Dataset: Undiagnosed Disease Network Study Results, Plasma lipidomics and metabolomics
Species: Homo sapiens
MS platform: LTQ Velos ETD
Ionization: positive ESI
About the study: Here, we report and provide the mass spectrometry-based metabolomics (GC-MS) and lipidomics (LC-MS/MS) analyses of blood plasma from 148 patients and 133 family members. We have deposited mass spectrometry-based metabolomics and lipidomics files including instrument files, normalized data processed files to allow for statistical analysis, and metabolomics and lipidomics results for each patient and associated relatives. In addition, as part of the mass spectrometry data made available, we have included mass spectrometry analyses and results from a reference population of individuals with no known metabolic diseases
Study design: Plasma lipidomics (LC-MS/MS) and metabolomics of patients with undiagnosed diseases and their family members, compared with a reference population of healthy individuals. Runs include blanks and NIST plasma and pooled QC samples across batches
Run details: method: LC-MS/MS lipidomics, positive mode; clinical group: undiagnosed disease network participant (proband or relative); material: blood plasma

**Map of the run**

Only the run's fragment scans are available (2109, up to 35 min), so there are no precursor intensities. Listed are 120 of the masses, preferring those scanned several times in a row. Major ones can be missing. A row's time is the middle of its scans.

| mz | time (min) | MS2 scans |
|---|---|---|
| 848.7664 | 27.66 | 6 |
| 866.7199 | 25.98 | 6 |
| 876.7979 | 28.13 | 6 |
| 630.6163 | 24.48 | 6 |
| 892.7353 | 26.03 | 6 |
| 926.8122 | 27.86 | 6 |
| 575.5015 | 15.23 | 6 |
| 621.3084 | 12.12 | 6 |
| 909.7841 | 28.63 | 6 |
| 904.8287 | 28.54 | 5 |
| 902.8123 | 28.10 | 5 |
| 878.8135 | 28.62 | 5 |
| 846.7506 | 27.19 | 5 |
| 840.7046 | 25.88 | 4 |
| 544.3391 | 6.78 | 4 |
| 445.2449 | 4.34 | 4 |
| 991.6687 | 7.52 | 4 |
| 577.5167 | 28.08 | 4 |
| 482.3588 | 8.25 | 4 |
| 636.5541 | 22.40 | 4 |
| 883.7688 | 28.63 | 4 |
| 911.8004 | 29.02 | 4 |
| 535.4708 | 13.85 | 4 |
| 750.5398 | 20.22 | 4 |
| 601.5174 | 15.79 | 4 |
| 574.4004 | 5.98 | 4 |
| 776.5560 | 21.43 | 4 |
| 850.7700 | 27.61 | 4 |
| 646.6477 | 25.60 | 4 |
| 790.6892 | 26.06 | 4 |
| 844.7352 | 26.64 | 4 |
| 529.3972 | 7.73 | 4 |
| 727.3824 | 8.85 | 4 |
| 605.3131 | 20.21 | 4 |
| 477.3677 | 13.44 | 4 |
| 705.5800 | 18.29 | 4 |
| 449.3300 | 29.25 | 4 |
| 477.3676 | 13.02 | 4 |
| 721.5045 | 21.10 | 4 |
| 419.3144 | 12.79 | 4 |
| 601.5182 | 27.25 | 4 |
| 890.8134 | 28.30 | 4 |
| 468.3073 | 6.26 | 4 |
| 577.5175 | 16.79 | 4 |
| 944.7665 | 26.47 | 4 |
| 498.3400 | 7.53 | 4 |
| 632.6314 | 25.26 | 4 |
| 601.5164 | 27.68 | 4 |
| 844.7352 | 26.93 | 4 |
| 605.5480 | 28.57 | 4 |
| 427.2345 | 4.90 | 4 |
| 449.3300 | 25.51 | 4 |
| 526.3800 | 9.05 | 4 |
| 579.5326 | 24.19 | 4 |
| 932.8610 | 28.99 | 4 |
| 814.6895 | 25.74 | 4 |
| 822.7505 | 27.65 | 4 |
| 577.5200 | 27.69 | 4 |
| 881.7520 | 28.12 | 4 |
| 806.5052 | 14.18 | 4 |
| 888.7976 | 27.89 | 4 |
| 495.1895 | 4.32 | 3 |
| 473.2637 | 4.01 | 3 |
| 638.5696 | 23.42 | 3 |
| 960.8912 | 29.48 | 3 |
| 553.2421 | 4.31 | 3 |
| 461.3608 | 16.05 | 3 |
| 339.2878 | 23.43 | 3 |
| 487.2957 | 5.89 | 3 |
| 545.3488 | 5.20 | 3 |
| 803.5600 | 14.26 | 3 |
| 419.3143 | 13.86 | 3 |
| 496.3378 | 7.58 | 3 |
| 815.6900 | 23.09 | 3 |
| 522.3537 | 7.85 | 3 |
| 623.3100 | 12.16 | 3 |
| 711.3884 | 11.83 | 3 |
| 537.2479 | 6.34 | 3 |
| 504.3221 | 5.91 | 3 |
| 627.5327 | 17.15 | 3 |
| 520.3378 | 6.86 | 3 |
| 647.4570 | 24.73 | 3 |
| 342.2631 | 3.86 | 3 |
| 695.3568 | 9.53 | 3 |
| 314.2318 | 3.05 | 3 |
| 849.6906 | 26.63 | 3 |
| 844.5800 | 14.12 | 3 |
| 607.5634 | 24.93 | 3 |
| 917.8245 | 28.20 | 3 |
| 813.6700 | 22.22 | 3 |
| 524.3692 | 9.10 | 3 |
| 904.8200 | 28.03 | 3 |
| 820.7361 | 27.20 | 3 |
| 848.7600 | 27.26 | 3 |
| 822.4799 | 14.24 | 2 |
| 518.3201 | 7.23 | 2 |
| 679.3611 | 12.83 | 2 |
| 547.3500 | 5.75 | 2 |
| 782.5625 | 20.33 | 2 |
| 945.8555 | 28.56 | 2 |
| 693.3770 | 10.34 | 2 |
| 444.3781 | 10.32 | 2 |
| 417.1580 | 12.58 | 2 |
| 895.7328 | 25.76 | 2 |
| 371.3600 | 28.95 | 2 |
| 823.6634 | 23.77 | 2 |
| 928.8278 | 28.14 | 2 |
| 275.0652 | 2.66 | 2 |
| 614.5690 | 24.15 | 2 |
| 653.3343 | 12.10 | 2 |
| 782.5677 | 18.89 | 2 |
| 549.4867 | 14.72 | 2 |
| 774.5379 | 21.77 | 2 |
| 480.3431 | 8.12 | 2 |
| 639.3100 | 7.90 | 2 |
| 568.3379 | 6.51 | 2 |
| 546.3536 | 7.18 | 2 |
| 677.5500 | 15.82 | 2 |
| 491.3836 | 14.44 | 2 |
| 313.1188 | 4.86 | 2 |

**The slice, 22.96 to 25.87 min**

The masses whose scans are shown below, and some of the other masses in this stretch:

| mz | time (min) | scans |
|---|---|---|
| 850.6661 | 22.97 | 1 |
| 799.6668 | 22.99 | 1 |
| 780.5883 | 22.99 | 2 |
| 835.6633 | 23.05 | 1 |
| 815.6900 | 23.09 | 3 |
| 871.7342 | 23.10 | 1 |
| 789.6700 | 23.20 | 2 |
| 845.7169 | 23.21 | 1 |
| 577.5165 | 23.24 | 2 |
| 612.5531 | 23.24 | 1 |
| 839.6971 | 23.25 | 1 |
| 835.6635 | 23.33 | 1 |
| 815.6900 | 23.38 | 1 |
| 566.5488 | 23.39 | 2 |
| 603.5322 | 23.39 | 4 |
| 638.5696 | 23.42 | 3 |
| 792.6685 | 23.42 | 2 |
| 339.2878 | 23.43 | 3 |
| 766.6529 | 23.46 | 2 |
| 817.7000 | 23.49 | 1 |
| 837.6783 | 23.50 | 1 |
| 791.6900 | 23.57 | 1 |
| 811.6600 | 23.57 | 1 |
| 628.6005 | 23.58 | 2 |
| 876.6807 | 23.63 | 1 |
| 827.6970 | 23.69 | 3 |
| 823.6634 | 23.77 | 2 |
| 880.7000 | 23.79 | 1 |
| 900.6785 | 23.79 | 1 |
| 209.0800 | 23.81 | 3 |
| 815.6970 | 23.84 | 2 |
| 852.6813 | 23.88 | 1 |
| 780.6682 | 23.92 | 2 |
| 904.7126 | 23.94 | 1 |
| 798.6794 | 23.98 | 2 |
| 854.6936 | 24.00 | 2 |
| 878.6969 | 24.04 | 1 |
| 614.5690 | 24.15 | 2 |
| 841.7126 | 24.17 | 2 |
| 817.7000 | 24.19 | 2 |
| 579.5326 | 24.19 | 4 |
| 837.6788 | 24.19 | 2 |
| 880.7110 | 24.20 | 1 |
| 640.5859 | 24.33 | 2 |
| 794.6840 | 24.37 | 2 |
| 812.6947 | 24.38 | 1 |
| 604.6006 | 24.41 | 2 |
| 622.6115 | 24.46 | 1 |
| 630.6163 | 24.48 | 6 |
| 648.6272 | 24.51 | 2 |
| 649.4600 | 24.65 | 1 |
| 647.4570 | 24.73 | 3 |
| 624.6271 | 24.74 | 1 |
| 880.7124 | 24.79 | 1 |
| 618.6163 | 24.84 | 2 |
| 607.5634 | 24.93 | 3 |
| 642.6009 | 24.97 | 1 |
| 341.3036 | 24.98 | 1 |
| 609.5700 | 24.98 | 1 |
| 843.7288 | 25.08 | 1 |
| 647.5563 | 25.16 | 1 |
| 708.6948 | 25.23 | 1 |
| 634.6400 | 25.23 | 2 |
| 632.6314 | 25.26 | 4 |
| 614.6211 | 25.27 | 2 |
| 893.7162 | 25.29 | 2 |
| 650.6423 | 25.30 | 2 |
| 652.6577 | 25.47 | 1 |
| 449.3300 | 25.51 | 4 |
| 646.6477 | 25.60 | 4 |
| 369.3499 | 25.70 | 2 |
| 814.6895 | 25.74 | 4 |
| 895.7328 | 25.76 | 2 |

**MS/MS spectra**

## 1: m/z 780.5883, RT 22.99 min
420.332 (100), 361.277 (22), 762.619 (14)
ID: Ion formula probably C45H83NO7P+.

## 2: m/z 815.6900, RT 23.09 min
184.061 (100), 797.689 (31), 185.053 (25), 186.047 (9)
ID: Ion formula probably C47H94N2O6P+. The selected precursor is its M+2 isotope peak.

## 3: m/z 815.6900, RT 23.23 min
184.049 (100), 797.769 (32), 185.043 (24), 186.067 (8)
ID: A weak lead: SM 42:2;O2, C47H93N2O6P, [M+H]+. The selected precursor is its M+2 isotope peak.

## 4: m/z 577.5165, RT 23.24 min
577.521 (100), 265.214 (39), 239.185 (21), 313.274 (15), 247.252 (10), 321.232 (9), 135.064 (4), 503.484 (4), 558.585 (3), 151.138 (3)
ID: Ion formula C37H69O4+; adduct and structure open. A better scan would help confirm this.

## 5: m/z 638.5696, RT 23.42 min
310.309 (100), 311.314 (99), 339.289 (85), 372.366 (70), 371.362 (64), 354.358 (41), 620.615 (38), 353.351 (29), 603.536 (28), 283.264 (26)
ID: Ion formula probably C39H76NO5+.

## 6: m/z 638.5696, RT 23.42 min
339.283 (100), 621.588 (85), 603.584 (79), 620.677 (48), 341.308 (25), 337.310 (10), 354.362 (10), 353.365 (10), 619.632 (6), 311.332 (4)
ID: Ion formula probably C39H76NO5+. A better scan would help confirm this. Some main peaks are unassigned, so the spectrum may be mixed.

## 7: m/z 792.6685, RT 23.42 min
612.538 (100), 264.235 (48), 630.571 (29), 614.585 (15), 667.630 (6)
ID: Ion formula C48H90NO7+; adduct and structure open. A better scan would help confirm this.

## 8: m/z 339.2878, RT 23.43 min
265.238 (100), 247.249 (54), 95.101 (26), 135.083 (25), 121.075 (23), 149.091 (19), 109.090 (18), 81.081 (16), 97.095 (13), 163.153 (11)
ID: Ion formula probably C21H39O3+. A better scan would help confirm this. Some main peaks are unassigned, so the spectrum may be mixed.

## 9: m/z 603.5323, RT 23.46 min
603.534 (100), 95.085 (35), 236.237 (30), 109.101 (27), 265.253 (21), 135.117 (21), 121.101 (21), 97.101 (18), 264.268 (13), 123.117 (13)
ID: Ion C39H71O4+, likely [M+H-H2O]+ of C39H72O5; structure open. Likely class: Glycerolipids.
Peak formulas, by exact mass:
603.534 = C39H71O4+ (precursor)
265.253 = C18H33O+
135.117 = C10H15+
123.117 = C9H15+
121.101 = C9H13+
109.101 = C8H13+
97.101 = C7H13+
95.085 = C7H11+

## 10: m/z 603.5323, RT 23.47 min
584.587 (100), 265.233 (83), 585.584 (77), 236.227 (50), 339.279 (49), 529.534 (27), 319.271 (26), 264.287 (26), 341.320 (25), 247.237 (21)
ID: Ion formula C39H71O4+; adduct and structure open. A better scan would help confirm this. Some main peaks are unassigned, so the spectrum may be mixed.

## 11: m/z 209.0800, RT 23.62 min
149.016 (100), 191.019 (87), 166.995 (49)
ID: Ion formula C11H13O4+; adduct and structure open. A better scan would help confirm this. Some main peaks are unassigned, so the spectrum may be mixed.

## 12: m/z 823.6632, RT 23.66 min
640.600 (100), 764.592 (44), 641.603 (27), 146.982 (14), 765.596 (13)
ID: Ion C46H93N2NaO6P+, likely [M+Na]+ of C46H93N2O6P; structure open. Likely class: Sphingolipids.
Peak formulas, by exact mass:
764.592 = C43H84NNaO6P+ (loss of C3H9N)
146.982 = C2H5NaO4P+

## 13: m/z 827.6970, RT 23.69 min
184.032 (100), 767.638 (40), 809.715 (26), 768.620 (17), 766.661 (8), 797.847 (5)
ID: Ion formula probably C48H96N2O6P+.

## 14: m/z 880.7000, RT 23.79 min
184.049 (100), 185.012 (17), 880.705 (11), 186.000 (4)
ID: A weak lead: PC 44:3, C52H98NO8P, [M+H-H2O]+. The selected precursor is its M+2 isotope peak.

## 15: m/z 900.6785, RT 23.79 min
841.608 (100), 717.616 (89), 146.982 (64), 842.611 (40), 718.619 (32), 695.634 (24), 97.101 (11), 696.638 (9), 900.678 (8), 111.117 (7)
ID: Ion C52H96NNaO7P+, likely [M+Na]+ of C52H96NO7P; structure open. Likely class: Glycerophospholipids.
Peak formulas, by exact mass:
900.678 = C52H96NNaO7P+ (precursor)
841.608 = C49H87NaO7P+ (loss of C3H9N)
695.634 = C47H83O3+
146.982 = C2H5NaO4P+
111.117 = C8H15+
97.101 = C7H13+

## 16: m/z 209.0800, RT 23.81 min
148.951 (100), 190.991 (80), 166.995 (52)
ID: Ion formula C11H13O4+; adduct and structure open. A better scan would help confirm this. Some main peaks are unassigned, so the spectrum may be mixed.

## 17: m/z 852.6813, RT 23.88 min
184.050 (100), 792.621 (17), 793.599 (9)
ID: Probably PC O-42:4, C50H94NO7P, as [M+H]+. A better scan would help confirm this.
Peak formulas, by exact mass:
792.621 = C47H87NO6P+ (loss of C3H8O)

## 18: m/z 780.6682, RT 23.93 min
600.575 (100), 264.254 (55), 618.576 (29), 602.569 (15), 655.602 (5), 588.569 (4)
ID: Ion formula C47H90NO7+; adduct and structure open. A better scan would help confirm this.

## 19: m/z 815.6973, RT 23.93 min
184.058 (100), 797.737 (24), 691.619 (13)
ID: Ion formula C47H96N2O6P+; adduct and structure open. A better scan would help confirm this. Some main peaks are unassigned, so the spectrum may be mixed.

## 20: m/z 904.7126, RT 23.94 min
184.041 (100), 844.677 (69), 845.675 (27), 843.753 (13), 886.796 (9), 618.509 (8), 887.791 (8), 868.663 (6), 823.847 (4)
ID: Ion formula probably C54H99NO7P+. A better scan would help confirm this.

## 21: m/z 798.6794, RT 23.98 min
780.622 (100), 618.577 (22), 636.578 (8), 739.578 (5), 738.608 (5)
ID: Ion formula C47H92NO8+; adduct and structure open. A better scan would help confirm this.

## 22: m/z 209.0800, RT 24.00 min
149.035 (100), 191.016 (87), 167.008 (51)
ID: Likely siloxane background ion. A better scan would help confirm this.

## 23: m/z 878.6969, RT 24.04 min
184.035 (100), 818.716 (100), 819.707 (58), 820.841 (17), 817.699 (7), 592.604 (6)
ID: Ion formula probably C52H97NO7P+. A better scan would help confirm this.

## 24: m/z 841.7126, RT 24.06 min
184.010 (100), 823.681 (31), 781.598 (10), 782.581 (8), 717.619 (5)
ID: Ion formula C49H98N2O6P+; adduct and structure open. A better scan would help confirm this.

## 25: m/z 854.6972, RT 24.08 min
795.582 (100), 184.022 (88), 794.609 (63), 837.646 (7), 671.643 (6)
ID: Ion formula probably C50H97NO7P+. A better scan would help confirm this. Some main peaks are unassigned, so the spectrum may be mixed.

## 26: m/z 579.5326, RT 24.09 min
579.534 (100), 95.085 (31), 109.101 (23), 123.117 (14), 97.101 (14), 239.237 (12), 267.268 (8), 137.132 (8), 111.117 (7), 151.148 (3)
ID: Ion formula C37H71O4+; adduct and structure open. Likely class: Glycerolipids.
Peak formulas, by exact mass:
579.534 = C37H71O4+ (precursor)
267.268 = C18H35O+
239.237 = C16H31O+
151.148 = C11H19+
137.132 = C10H17+
123.117 = C9H15+
111.117 = C8H15+
109.101 = C8H13+
97.101 = C7H13+
95.085 = C7H11+

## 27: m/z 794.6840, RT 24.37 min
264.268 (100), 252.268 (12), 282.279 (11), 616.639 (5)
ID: Ion C48H92NO7+, likely [M+H-H2O]+ of C48H93NO8; structure open. Likely class: Sphingolipids.
Peak formulas, by exact mass:
616.639 = C42H82NO+
282.279 = C18H36NO+
264.268 = C18H34N+
252.268 = C17H34N+

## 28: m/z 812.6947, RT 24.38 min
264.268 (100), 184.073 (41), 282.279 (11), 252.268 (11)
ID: HexCer 18:1;O2/24:0, C48H93NO8, [M+H]+; hexosylceramide by its class-specific fragments.
Peak formulas, by exact mass:
282.279 = C18H36NO+
264.268 = C18H34N+
252.268 = C17H34N+

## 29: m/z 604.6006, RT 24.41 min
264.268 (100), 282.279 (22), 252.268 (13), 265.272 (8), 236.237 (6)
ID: The fragments point to ceramide: Cer 18:1;O2/22:0, C40H79NO3, [M+H-H2O]+.
Peak formulas, by exact mass:
282.279 = C18H36NO+
264.268 = C18H34N+
252.268 = C17H34N+
236.237 = C16H30N+

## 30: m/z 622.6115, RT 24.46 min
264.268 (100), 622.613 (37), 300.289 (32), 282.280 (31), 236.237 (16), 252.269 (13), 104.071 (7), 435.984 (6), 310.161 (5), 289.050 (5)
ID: Cer 18:1;O2/22:0, C40H79NO3, [M+H]+; ceramide by its class-specific fragments.
Peak formulas, by exact mass:
622.613 = C40H80NO3+ (precursor)
300.289 = C18H38NO2+
282.280 = C18H36NO+
264.268 = C18H34N+
236.237 = C16H30N+
104.071 = C4H10NO2+

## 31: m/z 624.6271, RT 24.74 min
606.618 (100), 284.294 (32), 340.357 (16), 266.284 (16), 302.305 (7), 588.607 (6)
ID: Cer 40:0;O2, C40H81NO3, [M+H]+ (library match). (ceramide).
Peak formulas, by exact mass:
606.618 = C40H80NO2+ (loss of H2O)
588.607 = C40H78NO+ (loss of 2 H2O)
340.357 = C22H46NO+
302.305 = C18H40NO2+
284.294 = C18H38NO+
266.284 = C18H36N+

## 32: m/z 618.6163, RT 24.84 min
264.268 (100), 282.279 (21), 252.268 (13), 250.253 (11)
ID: [M+H-H2O]+ of Cer 18:1;O2/23:0, C41H81NO3 (rule-based lipid annotation). Double-bond positions are not determined.
Peak formulas, by exact mass:
282.279 = C18H36NO+
264.268 = C18H34N+
252.268 = C17H34N+
250.253 = C17H32N+

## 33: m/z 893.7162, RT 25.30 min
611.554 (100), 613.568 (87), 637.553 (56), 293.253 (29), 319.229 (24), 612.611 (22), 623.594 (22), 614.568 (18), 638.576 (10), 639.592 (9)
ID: Ion formula probably C55H98NaO7+.
Peak formulas, by exact mass:
639.592 = C40H79O5+
623.594 = C40H79O4+

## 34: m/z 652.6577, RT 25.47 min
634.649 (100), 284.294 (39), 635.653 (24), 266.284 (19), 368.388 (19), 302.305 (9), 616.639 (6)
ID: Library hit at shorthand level: Cer 42:0;O2 | C42H85NO3 | [M+H]+. (ceramide).
Peak formulas, by exact mass:
634.649 = C42H84NO2+ (loss of H2O)
616.639 = C42H82NO+ (loss of 2 H2O)
368.388 = C24H50NO+
302.305 = C18H40NO2+
284.294 = C18H38NO+
266.284 = C18H36N+

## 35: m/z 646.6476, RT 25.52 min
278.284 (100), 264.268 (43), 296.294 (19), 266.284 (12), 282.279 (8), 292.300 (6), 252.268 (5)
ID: ceramide; Cer 43:1;O2; C43H85NO3; [M+H-H2O]+. Sum composition; the individual chains are not resolved.
Peak formulas, by exact mass:
296.294 = C19H38NO+
292.300 = C20H38N+
282.279 = C18H36NO+
278.284 = C19H36N+
266.284 = C18H36N+
264.268 = C18H34N+
252.268 = C17H34N+

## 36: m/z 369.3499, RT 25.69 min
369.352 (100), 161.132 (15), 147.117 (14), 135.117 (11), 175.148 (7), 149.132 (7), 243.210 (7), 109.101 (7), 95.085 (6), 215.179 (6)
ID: Ion formula C27H45+; adduct and structure open. Likely class: Steroids and steroid derivatives.
Peak formulas, by exact mass:
369.352 = C27H45+ (precursor)
243.210 = C18H27+
215.179 = C16H23+
175.148 = C13H19+
161.132 = C12H17+
149.132 = C11H17+
147.117 = C11H15+
135.117 = C10H15+
109.101 = C8H13+
95.085 = C7H11+

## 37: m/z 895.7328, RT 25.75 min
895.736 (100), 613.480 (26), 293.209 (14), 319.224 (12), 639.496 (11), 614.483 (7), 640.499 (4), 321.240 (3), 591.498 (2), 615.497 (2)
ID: Ion formula probably C55H100NaO7+.
Peak formulas, by exact mass:
895.736 = C55H100NaO7+ (precursor)
639.496 = C39H68NaO5+
615.497 = C39H67O5+
591.498 = C37H67O5+
321.240 = C18H34NaO3+
319.224 = C18H32NaO3+
293.209 = C16H30NaO3+

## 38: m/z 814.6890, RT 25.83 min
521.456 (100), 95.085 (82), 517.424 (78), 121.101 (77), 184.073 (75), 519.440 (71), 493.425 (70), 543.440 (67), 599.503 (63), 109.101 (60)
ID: Level 3: TG 48:5 | C51H88O6 | [M+NH4]+.
Peak formulas, by exact mass:
599.503 = C39H67O4+
543.440 = C35H59O4+
521.456 = C33H61O4+
519.440 = C33H59O4+
517.424 = C33H57O4+
493.425 = C31H57O4+
121.101 = C9H13+
109.101 = C8H13+
95.085 = C7H11+

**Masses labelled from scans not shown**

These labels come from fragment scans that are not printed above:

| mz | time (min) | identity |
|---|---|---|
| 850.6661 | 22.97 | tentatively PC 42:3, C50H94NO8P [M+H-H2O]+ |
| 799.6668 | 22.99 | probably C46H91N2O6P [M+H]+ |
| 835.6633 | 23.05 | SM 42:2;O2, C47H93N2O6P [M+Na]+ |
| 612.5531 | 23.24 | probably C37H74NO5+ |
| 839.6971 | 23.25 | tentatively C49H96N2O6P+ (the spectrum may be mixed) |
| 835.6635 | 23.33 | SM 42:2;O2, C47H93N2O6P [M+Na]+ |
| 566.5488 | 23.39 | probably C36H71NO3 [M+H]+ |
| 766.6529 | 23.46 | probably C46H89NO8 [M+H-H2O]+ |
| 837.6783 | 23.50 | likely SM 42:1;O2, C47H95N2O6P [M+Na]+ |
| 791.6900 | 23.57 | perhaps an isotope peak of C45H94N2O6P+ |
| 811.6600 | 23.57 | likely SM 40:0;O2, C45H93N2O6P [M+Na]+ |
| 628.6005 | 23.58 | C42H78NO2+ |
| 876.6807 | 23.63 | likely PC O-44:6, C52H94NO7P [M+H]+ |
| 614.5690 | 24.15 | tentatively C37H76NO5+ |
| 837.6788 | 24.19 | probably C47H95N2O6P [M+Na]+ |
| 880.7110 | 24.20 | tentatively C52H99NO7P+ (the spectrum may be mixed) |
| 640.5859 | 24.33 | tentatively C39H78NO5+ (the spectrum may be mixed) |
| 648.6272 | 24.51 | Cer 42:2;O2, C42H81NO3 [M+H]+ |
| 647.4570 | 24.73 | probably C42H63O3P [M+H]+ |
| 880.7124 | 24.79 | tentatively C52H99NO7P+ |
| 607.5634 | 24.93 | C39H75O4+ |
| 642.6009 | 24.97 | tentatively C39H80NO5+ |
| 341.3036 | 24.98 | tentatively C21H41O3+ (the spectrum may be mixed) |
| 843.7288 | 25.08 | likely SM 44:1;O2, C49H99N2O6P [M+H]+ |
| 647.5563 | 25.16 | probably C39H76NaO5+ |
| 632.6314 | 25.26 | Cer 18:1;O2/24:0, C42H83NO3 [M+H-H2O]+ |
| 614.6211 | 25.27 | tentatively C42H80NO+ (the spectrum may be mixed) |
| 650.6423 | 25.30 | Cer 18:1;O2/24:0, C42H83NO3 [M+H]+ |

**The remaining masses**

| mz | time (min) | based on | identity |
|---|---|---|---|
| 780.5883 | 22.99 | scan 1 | tentatively C45H83NO7P+ |
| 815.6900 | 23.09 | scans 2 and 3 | perhaps an isotope peak of C47H94N2O6P+ |
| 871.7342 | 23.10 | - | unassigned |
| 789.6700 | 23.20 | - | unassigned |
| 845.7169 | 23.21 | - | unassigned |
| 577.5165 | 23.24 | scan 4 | probably C37H69O4+ |
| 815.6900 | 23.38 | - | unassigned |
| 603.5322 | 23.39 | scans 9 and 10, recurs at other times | probably C39H72O5 [M+H-H2O]+ (perhaps background, or a peak's tail) |
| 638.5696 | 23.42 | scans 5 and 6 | tentatively C39H76NO5+ |
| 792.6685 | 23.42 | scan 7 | probably C48H90NO7+ |
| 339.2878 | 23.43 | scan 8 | tentatively C21H39O3+ (the spectrum may be mixed) |
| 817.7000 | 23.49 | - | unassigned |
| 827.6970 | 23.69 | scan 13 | tentatively C48H96N2O6P+ |
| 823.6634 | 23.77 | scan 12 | probably C46H93N2O6P [M+Na]+ |
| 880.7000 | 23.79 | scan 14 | perhaps an isotope peak of C52H97NO7P+ |
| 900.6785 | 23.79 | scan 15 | probably C52H96NO7P [M+Na]+ |
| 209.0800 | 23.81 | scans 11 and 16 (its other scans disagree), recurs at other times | probably C11H13O4+ (the spectrum may be mixed) (perhaps background, or a peak's tail) |
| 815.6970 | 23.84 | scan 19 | probably C47H96N2O6P+ (the spectrum may be mixed) |
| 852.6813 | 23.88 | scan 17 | likely PC O-42:4, C50H94NO7P [M+H]+ |
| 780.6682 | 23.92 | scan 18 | probably C47H90NO7+ |
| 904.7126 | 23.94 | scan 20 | tentatively C54H99NO7P+ |
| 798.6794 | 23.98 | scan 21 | probably C47H92NO8+ |
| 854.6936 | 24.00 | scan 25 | tentatively C50H97NO7P+ (the spectrum may be mixed) |
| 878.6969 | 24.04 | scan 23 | tentatively C52H97NO7P+ |
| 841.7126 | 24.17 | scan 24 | probably C49H98N2O6P+ |
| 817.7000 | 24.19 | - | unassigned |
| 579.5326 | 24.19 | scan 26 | C37H71O4+ |
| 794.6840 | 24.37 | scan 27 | probably C48H93NO8 [M+H-H2O]+ |
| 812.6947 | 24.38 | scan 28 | HexCer 18:1;O2/24:0, C48H93NO8 [M+H]+ |
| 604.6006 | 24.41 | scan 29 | Cer 18:1;O2/22:0, C40H79NO3 [M+H-H2O]+ |
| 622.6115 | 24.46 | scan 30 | Cer 18:1;O2/22:0, C40H79NO3 [M+H]+ |
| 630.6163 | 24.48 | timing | probably [M+H-H2O]+ of the molecule that gives 648.6272 (Cer 42:2;O2) |
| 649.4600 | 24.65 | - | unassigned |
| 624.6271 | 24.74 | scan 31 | putatively Cer 40:0;O2, C40H81NO3 [M+H]+ |
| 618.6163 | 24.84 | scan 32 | Cer 18:1;O2/23:0, C41H81NO3 [M+H-H2O]+ |
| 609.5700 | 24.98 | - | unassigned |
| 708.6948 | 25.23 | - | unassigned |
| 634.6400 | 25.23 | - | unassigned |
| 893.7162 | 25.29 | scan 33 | tentatively C55H98NaO7+ |
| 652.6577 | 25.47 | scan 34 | putatively Cer 42:0;O2, C42H85NO3 [M+H]+ |
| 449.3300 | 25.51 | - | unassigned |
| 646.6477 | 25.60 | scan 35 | Cer 43:1;O2, C43H85NO3 [M+H-H2O]+ |
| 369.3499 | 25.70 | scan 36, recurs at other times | C27H45+ (perhaps background, or a peak's tail) |
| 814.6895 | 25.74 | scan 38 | TG 48:5, C51H88O6 [M+NH4]+ |
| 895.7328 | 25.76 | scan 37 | tentatively C55H100NaO7+ |

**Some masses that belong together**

- At 24.51 min, 2 masses probably come from one molecule, Cer 42:2;O2 (C42H81NO3): 648.6272 [M+H]+ and 630.6163 [M+H-H2O]+.